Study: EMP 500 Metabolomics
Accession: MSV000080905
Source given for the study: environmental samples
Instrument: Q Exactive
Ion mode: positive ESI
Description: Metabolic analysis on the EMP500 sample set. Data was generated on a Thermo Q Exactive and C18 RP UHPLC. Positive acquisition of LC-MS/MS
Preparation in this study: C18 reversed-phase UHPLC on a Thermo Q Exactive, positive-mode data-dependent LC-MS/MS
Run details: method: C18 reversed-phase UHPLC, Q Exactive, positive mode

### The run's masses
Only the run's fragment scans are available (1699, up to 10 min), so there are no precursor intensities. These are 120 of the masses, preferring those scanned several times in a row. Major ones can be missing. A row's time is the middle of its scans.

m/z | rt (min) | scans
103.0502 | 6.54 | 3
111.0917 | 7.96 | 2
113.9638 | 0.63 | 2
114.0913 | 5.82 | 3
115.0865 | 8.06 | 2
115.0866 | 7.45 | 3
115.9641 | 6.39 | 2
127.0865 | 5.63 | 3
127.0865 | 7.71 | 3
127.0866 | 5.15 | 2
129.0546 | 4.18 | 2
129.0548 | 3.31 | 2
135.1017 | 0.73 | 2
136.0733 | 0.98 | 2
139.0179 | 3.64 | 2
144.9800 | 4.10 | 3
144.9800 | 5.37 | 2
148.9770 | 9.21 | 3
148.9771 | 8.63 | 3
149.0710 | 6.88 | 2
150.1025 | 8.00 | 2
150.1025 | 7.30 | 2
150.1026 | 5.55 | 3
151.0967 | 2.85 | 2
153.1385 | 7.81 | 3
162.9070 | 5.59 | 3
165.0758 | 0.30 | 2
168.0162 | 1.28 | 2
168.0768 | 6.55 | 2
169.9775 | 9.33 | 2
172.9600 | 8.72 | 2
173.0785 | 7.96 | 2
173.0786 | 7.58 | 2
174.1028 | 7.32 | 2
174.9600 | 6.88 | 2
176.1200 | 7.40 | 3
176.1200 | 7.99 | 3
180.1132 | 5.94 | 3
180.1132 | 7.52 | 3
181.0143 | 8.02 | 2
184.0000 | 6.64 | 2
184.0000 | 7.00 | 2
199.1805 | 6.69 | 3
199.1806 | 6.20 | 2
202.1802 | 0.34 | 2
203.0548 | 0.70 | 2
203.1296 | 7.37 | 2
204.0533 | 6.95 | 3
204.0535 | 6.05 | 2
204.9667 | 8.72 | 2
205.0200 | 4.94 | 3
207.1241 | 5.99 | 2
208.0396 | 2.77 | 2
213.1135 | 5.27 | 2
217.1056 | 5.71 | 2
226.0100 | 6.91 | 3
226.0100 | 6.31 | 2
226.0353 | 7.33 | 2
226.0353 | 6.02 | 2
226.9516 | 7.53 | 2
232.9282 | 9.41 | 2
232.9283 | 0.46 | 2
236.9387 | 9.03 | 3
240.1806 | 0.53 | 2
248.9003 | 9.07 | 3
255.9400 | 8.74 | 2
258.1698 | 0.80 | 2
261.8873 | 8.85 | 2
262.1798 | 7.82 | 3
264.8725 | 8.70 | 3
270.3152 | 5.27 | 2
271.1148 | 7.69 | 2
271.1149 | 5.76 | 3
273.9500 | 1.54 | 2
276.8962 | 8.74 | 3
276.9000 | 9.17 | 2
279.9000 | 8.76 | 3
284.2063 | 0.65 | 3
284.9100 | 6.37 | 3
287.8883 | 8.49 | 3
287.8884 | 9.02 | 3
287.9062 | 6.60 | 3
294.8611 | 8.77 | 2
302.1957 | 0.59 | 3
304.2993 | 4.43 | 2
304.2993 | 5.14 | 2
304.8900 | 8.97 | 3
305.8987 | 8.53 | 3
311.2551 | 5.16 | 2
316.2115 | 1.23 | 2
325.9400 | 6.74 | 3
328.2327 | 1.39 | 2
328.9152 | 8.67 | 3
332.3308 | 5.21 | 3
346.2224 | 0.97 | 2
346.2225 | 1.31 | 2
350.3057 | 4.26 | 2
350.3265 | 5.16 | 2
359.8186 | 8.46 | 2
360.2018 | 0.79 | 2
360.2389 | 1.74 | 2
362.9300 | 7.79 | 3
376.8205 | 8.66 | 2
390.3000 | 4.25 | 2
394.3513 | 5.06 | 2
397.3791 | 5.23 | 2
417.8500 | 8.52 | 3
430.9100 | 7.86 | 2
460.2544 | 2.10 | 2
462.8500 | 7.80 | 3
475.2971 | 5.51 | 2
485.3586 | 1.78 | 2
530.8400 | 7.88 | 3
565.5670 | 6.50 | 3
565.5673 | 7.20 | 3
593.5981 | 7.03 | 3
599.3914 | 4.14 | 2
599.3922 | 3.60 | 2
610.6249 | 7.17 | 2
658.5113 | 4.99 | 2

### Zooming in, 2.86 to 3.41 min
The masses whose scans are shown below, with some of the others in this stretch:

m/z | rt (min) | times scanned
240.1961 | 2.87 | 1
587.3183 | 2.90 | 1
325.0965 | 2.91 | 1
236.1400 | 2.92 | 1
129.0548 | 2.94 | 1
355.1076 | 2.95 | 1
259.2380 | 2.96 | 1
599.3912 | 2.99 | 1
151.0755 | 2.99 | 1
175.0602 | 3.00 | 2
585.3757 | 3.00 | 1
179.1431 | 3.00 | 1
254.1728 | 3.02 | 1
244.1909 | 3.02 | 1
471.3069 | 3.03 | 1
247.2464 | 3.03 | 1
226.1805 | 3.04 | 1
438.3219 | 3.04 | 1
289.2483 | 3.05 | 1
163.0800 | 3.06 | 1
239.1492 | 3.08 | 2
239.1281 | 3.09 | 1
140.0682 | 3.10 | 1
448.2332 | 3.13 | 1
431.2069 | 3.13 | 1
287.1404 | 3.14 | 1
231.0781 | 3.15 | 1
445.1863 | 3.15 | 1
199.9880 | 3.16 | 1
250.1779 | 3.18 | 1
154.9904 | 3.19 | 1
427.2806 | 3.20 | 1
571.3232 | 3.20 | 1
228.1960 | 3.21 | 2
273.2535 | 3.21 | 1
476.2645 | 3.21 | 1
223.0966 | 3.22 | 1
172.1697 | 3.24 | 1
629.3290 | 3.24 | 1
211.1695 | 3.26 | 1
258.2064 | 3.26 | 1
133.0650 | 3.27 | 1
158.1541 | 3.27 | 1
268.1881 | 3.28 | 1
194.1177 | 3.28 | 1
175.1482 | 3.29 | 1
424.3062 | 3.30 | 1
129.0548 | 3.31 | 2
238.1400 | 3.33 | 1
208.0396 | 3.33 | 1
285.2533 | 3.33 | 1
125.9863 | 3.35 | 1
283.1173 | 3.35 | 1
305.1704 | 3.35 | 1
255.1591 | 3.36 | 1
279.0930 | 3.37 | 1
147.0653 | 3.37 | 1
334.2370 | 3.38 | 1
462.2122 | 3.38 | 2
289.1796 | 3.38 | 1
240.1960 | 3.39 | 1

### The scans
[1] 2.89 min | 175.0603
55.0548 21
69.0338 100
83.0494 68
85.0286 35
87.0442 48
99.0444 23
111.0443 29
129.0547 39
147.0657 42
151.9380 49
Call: Ion C7H11O5+, likely [M+H]+ of C7H10O5; structure open.
Peak assignments: 55.0548 C4H7+ (loss of C3H4O5); 69.0338 C4H5O+ (loss of C3H6O4); 83.0494 C5H7O+ (loss of C2H4O4); 85.0286 C4H5O2+ (loss of C3H6O3); 87.0442 C4H7O2+ (loss of C3H4O3); 99.0444 C5H7O2+ (loss of C2H4O3); 111.0443 C6H7O2+ (loss of CH2O2 + H2O); 129.0547 C6H9O3+ (loss of CH2O2); 147.0657 C6H11O4+ (loss of CO)
Possible structures (probability): O=COC1COC2C(O)COC12 as [M+H]+, p=41%; [2-(3,4-dihydroxyoxolan-2-yl)-2-hydroxyethyl] formate, O=COCC(O)C1OCC(O)C1O as [M+H-H2O]+, p=6%; 3,5,10,11-tetraoxatricyclo[6.2.1.02,6]undecan-7-ol, OC1C2COC(O2)C2OCOC12 as [M+H]+, p=6%; not listed, p=47%

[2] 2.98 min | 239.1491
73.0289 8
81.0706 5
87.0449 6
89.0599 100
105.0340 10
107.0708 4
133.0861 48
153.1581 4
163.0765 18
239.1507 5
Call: [M+H]+ of C10H22O6; best candidate, uncertain: pentaethylene glycol, OCCOCCOCCOCCOCCO.
Peak assignments: 73.0289 C3H5O2+; 81.0706 C6H9+; 87.0449 C4H7O2+; 89.0599 C4H9O2+ (loss of C6H14O4); 105.0340 C7H5O+; 107.0708 C4H11O3+ (loss of C6H12O3); 133.0861 C6H13O3+ (loss of C4H10O3); 239.1507 precursor
Possible structures for C10H22O6 [M+H]+ (probability): pentaethylene glycol, OCCOCCOCCOCCOCCO, p=64%; not listed, p=36%

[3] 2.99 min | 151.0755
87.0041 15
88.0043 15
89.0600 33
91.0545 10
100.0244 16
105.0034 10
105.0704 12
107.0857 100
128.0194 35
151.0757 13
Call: Ion formula C9H11O2+; adduct and structure open. A better scan would help confirm this.

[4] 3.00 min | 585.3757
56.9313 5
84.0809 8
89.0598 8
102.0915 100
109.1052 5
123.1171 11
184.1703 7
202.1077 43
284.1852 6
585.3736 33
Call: Best ion formula, uncertain: C30H53N2O9+.
Peak assignments: 84.0809 C5H10N+; 89.0598 C4H9O2+; 102.0915 C5H12NO+; 123.1171 C9H15+; 184.1703 C11H22NO+; 202.1077 C9H16NO4+; 284.1852 C15H26NO4+; 585.3736 precursor
Possible structures for C30H52N2O9 [M+H]+ (probability): CC1(C)CC(OC(=O)CCC(=O)OC2CC(C)(C)N(CCOC(=O)CCC(=O)O)C(C)(C)C2)CC(C)(C)N1CCO (in silico), p=10%; not listed, p=90%

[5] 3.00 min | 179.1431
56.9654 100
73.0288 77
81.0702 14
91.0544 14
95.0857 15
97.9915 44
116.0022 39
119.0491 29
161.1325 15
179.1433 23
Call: Ion formula C12H19O+; adduct and structure open. A better scan would help confirm this. Some main peaks are unassigned, so the spectrum may be mixed.

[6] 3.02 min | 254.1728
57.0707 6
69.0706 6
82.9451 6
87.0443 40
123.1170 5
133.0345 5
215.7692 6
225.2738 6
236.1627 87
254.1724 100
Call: Best ion formula, uncertain: C12H25NNaO3+.
Peak assignments: 57.0707 C4H9+ (loss of C8H16NNaO3); 69.0706 C5H9+ (loss of C7H16NNaO3); 87.0443 C4H7O2+ (loss of C8H18NNaO); 123.1170 C9H15+; 236.1627 C12H23NNaO2+ (loss of H2O); 254.1724 precursor

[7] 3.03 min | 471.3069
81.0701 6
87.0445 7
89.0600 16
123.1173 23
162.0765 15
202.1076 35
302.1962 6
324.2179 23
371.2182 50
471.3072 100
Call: Best ion formula, uncertain: C24H43N2O7+.
Peak assignments: 81.0701 C6H9+; 87.0445 C4H7O2+; 123.1173 C9H15+; 162.0765 C6H12NO4+; 202.1076 C9H16NO4+; 302.1962 C15H28NO5+ (loss of C9H15NO2); 324.2179 C18H30NO4+ (loss of C6H13NO3); 371.2182 C18H31N2O6+ (loss of C6H12O); 471.3072 precursor

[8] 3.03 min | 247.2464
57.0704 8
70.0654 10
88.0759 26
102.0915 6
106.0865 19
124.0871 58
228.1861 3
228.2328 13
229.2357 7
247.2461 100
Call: Ion formula C14H32NO2+; adduct and structure open. The selected precursor is its M+1 isotope peak.

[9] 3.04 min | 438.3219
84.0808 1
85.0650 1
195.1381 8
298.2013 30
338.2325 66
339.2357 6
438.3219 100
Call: Best ion formula, uncertain: C25H44NO5+. A better scan would help confirm this.
Peak assignments: 195.1381 C12H19O2+; 298.2013 C16H28NO4+ (loss of C9H16O); 338.2325 C19H32NO4+ (loss of C6H12O); 438.3219 precursor

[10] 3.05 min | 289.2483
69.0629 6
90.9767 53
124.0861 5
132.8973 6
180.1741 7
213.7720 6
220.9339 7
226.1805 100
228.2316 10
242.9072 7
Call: Ion C15H33N2O3+, likely [M+NH4]+ of C15H29NO3; structure open. A better scan would help confirm this.
Peak assignments: 180.1741 C12H22N+; 226.1805 C13H24NO2+; 228.2316 C14H30NO+ (loss of CH3NO2)
Possible structures for C15H29NO3 [M+NH4]+ (probability): CN(C)C(=O)CCCCCCCCCCCC(=O)O (in silico), p=4%; CCNC(=O)CCCCCCCCCCCC(=O)O (in silico), p=4%; N-Dodecanoyl-N-methylglycine, CCCCCCCCCCCC(=O)N(C)CC(=O)O, p=3%; Gly-C13:0, CCCCCCCCCCCCC(=O)NCC(=O)O, p=3%; not listed, p=86%

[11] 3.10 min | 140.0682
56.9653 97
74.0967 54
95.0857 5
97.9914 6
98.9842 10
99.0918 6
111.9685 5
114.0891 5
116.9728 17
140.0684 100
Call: No formula scored well. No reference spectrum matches.

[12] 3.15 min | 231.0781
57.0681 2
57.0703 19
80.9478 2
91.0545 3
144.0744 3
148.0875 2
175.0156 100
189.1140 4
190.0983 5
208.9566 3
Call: Ion C10H16O4P+, likely [M+H]+ of C10H15O4P; structure open.
Peak assignments: 57.0703 C4H9+ (loss of C6H7O4P); 175.0156 C6H8O4P+ (loss of C4H8)
Possible structures for C10H15O4P [M+H]+ (probability): (4-tert-butylphenyl) dihydrogen phosphate, CC(C)(C)c1ccc(OP(=O)(O)O)cc1, p=10%; not listed, p=90%

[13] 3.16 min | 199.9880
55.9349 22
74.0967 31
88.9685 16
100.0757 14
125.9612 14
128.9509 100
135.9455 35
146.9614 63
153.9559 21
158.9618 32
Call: Reads as inorganic or metal-containing ion.

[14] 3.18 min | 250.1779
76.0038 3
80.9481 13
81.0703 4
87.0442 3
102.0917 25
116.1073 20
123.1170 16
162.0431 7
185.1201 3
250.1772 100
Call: [M+Na]+ of C13H25NO2; a weak lead is 1-(heptan-2-ylamino)cyclopentane-1-carboxylic acid, CCCCCC(C)NC1(C(=O)O)CCCC1 or something close to it. Another ion of the same compound would help confirm this.
Peak assignments: 81.0703 C6H9+ (loss of C7H16NNaO2); 87.0442 C4H7O2+ (loss of C9H18NNa); 102.0917 C5H12NO+ (loss of C8H13NaO); 116.1073 C6H14NO+ (loss of C7H11NaO); 123.1170 C9H15+ (loss of C4H10NNaO2); 250.1772 precursor

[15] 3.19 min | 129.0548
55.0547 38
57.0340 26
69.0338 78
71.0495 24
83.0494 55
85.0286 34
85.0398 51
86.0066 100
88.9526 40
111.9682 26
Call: Mass differences fit CH2O2 to 83.0494, C2H4O2 to 69.0338, C2H2O3 to 55.0547. Low-mass fragments fit 85.0398 C3H5N2O+, 85.0286 C4H5O2+, 71.0495 C4H7O+, 69.0338 C4H5O+, 57.0340 C3H5O+, 55.0547 C4H7+. No formula scored well. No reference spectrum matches.

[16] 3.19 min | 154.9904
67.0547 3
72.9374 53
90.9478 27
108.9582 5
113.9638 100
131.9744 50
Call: Reads as inorganic or metal-containing ion.

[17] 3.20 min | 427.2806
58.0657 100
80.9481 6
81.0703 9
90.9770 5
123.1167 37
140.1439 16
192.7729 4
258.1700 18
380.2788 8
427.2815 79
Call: Ion C22H39N2O6+, likely [M+H]+ of C22H38N2O6; structure open.
Peak assignments: 58.0657 C3H8N+; 81.0703 C6H9+; 123.1167 C9H15+; 140.1439 C9H18N+; 258.1700 C13H24NO4+ (loss of C9H15NO2); 427.2815 precursor

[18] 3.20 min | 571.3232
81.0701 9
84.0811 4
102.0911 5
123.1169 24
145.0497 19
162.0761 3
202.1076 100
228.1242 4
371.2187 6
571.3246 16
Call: Low-mass fragments fit 123.1169 C9H15+, 81.0701 C6H9+. Candidate ion formulas, none certain: C28H47N2O10+ 0.22. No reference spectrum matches.

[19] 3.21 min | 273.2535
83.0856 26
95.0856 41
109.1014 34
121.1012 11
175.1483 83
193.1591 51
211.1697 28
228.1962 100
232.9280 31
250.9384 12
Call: Mass differences fit C2H7N to 228.1962. Low-mass fragments fit 109.1014 C8H13+, 95.0856 C7H11+, 83.0856 C6H11+. No formula scored well. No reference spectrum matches.

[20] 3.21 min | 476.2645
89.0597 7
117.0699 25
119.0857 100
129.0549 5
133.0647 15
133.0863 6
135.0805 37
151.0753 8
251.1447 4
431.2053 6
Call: Low-mass fragments fit 119.0857 C9H11+, 117.0699 C9H9+, 89.0597 C4H9O2+. Candidate ion formulas, none certain: C26H38NO7+ 0.37. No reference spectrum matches.

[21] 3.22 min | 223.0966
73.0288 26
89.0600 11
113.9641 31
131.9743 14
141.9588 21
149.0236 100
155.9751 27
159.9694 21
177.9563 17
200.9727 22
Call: Diethyl phthalate, CCOC(=O)c1ccccc1C(=O)OCC; C12H14O4, [M+H]+. No standard was run. Some main peaks are unassigned, so the spectrum may be mixed.

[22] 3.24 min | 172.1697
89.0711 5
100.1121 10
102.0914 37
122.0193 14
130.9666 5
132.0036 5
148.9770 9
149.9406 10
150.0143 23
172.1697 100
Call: Ion C10H22NO+, likely [M+H]+ of C10H21NO; structure open.

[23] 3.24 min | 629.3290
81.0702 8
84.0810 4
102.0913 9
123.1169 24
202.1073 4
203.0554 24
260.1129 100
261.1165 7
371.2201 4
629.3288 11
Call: Best ion formula, uncertain: C30H49N2O12+.
Peak assignments: 81.0702 C6H9+; 102.0913 C5H12NO+; 123.1169 C9H15+; 202.1073 C9H16NO4+; 203.0554 C8H11O6+; 260.1129 C11H18NO6+; 629.3288 precursor

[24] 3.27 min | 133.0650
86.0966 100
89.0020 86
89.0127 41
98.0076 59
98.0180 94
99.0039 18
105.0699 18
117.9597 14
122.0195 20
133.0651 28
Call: Mass differences fit CO to 105.0699. Low-mass fragments fit 105.0699 C8H9+, 86.0966 C5H12N+. Often a marker: 86.0966 (leucine or isoleucine immonium); isomers are possible. No formula scored well. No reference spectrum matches.

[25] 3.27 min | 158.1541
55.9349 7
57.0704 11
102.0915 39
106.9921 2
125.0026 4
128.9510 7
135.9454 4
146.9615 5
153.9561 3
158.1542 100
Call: Ion C9H20NO+, likely [M+H]+ of C9H19NO; structure open.
Peak assignments: 57.0704 C4H9+ (loss of C5H11NO); 102.0915 C5H12NO+ (loss of C4H8); 158.1542 precursor
Possible structures for C9H19NO [M+H]+ (probability): 3-methyl-N-(2-methylpropyl)butanamide, CC(C)CNC(=O)CC(C)C, p=6%; N-(2-methylpropyl)pentanamide, CCCCC(=O)NCC(C)C, p=6%; N,N-dibutylformamide, CCCCN(C=O)CCCC, p=5%; not listed, p=83%

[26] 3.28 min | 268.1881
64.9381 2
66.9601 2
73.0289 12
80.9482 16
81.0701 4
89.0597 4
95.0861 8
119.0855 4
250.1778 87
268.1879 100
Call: Mass differences fit H2O to 250.1778. Low-mass fragments fit 73.0289 C3H5O2+. Candidate ion formulas, none certain: C13H27NNaO3+ 0.33. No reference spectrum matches.

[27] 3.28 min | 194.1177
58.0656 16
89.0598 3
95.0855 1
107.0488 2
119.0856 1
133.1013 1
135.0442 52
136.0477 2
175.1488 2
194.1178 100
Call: Ion C11H16NO2+, likely [M]+ of C11H16NO2; structure open.
Peak assignments: 58.0656 C3H8N+ (loss of C8H8O2); 107.0488 C7H7O+ (loss of C4H9NO); 135.0442 C8H7O2+ (loss of C3H9N); 194.1178 precursor
Possible structures for C11H16NO2 [M]+ (probability): (4-carboxyphenyl)methyl-trimethylazanium, C[N+](C)(C)Cc1ccc(C(=O)O)cc1, p=57%; (3-carboxyphenyl)methyl-trimethylazanium, C[N+](C)(C)Cc1cccc(C(=O)O)c1, p=6%; not listed, p=37%

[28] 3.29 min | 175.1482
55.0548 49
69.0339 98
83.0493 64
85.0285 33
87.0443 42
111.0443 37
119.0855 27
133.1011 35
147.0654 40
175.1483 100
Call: Best ion formula, uncertain: C13H19+. May be an in-source fragment. Some main peaks are unassigned, so the spectrum may be mixed.

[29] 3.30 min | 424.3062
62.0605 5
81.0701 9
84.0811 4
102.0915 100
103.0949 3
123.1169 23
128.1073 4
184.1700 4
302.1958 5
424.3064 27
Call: Ion C24H42NO5+, likely [M+H]+ of C24H41NO5; structure open.
Peak assignments: 62.0605 C2H8NO+; 81.0701 C6H9+; 102.0915 C5H12NO+; 123.1169 C9H15+; 302.1958 C15H28NO5+ (loss of C9H14); 424.3064 precursor

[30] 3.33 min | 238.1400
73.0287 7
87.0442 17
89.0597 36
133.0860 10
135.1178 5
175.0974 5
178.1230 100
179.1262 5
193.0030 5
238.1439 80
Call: Low-mass fragments fit 89.0597 C4H9O2+, 87.0442 C4H7O2+, 73.0287 C3H5O2+. Often a marker: 89.0597 (polyethylene glycol unit); isomers are possible. No formula scored well. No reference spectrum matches.

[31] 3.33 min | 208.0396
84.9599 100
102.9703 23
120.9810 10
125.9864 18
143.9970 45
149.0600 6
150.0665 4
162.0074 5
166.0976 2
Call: Probably not a sample metabolite as such: calcium adduct ion, CaC7H10N3O2+.

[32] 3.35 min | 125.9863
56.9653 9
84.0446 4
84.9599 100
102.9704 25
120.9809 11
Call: Probably not a sample metabolite as such: calcium adduct ion, CaC3H4NO2+.

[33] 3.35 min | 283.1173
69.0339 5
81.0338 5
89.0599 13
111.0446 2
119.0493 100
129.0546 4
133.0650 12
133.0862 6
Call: Best ion formula, uncertain: C14H19O6+.
Peak assignments: 69.0339 C4H5O+; 81.0338 C5H5O+; 89.0599 C4H9O2+ (loss of C10H10O4); 119.0493 C8H7O+ (loss of C6H12O5); 129.0546 C6H9O3+ (loss of C8H10O3); 133.0650 C9H9O+ (loss of C5H10O5); 133.0862 C6H13O3+ (loss of C8H6O3)

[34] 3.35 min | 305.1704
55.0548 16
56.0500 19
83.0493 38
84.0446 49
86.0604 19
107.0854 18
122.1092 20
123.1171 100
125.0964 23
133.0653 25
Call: Best ion formula, uncertain: C16H26NaO4+. A better scan would help confirm this.
Peak assignments: 55.0548 C4H7+; 83.0493 C5H7O+; 107.0854 C8H11+ (loss of C8H15NaO4); 123.1171 C9H15+ (loss of C7H11NaO4); 125.0964 C8H13O+ (loss of C8H13NaO3); 133.0653 C9H9O+

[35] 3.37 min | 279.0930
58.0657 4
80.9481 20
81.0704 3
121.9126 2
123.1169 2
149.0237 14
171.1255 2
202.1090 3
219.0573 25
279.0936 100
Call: Ion formula C18H16OP+; adduct and structure open.

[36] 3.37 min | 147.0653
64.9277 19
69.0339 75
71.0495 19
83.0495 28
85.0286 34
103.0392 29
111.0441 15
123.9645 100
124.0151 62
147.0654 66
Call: Ion formula C6H11O4+; adduct and structure open. May be an in-source fragment.
Peak assignments: 69.0339 C4H5O+ (loss of C2H6O3); 71.0495 C4H7O+ (loss of C2H4O3); 83.0495 C5H7O+ (loss of CH2O2 + H2O); 85.0286 C4H5O2+ (loss of C2H6O2); 103.0392 C4H7O3+ (loss of C2H4O); 111.0441 C6H7O2+ (loss of 2 H2O); 147.0654 precursor

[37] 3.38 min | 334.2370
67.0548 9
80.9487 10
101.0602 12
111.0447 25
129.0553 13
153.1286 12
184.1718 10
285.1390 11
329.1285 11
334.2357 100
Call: Best ion formula, uncertain: C20H32NO3+.

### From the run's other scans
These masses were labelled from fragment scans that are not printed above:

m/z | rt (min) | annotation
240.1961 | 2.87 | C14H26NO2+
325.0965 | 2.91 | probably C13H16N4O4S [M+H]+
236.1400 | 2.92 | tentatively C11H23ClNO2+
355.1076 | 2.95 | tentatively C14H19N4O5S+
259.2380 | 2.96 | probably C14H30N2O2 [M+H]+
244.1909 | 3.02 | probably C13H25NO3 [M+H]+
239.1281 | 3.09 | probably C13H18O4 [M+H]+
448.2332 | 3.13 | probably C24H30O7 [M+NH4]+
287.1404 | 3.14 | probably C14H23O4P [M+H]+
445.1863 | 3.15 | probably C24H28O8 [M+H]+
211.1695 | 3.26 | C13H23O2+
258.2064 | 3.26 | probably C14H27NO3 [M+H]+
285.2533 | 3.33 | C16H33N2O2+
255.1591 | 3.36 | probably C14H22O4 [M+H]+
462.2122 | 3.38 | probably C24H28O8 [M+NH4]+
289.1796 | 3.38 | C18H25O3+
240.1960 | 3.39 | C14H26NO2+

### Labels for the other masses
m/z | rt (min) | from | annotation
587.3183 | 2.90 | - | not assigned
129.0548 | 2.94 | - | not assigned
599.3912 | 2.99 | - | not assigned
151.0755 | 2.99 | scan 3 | probably C9H11O2+
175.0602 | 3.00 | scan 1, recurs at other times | probably C7H10O5 [M+H]+ (perhaps background, or a peak's tail)
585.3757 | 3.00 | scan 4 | tentatively C30H53N2O9+
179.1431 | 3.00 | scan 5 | probably C12H19O+ (the spectrum may be mixed)
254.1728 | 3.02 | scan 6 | tentatively C12H25NNaO3+
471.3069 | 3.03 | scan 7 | tentatively C24H43N2O7+
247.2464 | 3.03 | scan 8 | perhaps an isotope peak of C14H32NO2+
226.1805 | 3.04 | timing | probably [M+H-H2O]+ of the molecule that gives 244.1909 (C13H25NO3)
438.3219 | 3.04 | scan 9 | tentatively C25H44NO5+
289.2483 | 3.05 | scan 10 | probably C15H29NO3 [M+NH4]+
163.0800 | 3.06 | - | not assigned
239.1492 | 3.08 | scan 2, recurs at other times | tentatively pentaethylene glycol, C10H22O6 [M+H]+, usually a lab contaminant (perhaps background, or a peak's tail)
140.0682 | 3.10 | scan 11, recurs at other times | not assigned (perhaps background, or a peak's tail)
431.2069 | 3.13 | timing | probably [M+H]+ of the molecule that gives 448.2332 (C24H30O7)
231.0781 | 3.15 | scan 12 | probably C10H15O4P [M+H]+
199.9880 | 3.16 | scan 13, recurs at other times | probably an inorganic or metal-containing ion (perhaps background, or a peak's tail)
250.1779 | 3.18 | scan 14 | tentatively 1-(heptan-2-ylamino)cyclopentane-1-carboxylic acid or an isomer, C13H25NO2 [M+Na]+
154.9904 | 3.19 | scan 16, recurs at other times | probably an inorganic or metal-containing ion (perhaps background, or a peak's tail)
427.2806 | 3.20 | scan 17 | probably C22H38N2O6 [M+H]+
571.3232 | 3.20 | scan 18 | not assigned
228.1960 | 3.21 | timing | probably [M+H]+ of the molecule that gives 250.1779 (C13H25NO2)
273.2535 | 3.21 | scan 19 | not assigned
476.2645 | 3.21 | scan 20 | not assigned
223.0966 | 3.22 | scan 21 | likely Diethyl phthalate, C12H14O4 [M+H]+ (the spectrum may be mixed), usually a lab contaminant
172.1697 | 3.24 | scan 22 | probably C10H21NO [M+H]+
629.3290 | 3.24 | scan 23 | tentatively C30H49N2O12+
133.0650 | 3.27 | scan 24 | not assigned
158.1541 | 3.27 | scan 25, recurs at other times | probably C9H19NO [M+H]+ (perhaps background, or a peak's tail)
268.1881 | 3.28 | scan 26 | not assigned
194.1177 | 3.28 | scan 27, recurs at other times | probably C11H16NO2 [M]+ (perhaps background, or a peak's tail)
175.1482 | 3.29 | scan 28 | tentatively C13H19+ (the spectrum may be mixed)
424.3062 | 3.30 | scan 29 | probably C24H41NO5 [M+H]+
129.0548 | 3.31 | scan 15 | not assigned
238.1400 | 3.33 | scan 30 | not assigned
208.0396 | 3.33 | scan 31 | probably a calcium adduct ion
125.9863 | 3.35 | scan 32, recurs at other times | probably a calcium adduct ion (perhaps background, or a peak's tail)
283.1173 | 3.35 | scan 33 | tentatively C14H19O6+
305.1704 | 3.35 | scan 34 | tentatively C16H26NaO4+
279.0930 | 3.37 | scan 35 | probably C18H16OP+
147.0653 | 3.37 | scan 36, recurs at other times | C6H11O4+ (perhaps background, or a peak's tail)
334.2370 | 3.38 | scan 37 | tentatively C20H32NO3+

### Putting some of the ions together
- At 3.02 min, 2 masses probably come from one molecule, C13H25NO3: 244.1909 [M+H]+ and 226.1805 [M+H-H2O]+.
- At 3.13 min, 2 masses probably come from one molecule, C24H30O7: 448.2332 [M+NH4]+ and 431.2069 [M+H]+.
- At 3.18 min, 2 masses probably come from one molecule, tentatively 1-(heptan-2-ylamino)cyclopentane-1-carboxylic acid or an isomer (C13H25NO2): 250.1779 [M+Na]+ and 228.1960 [M+H]+.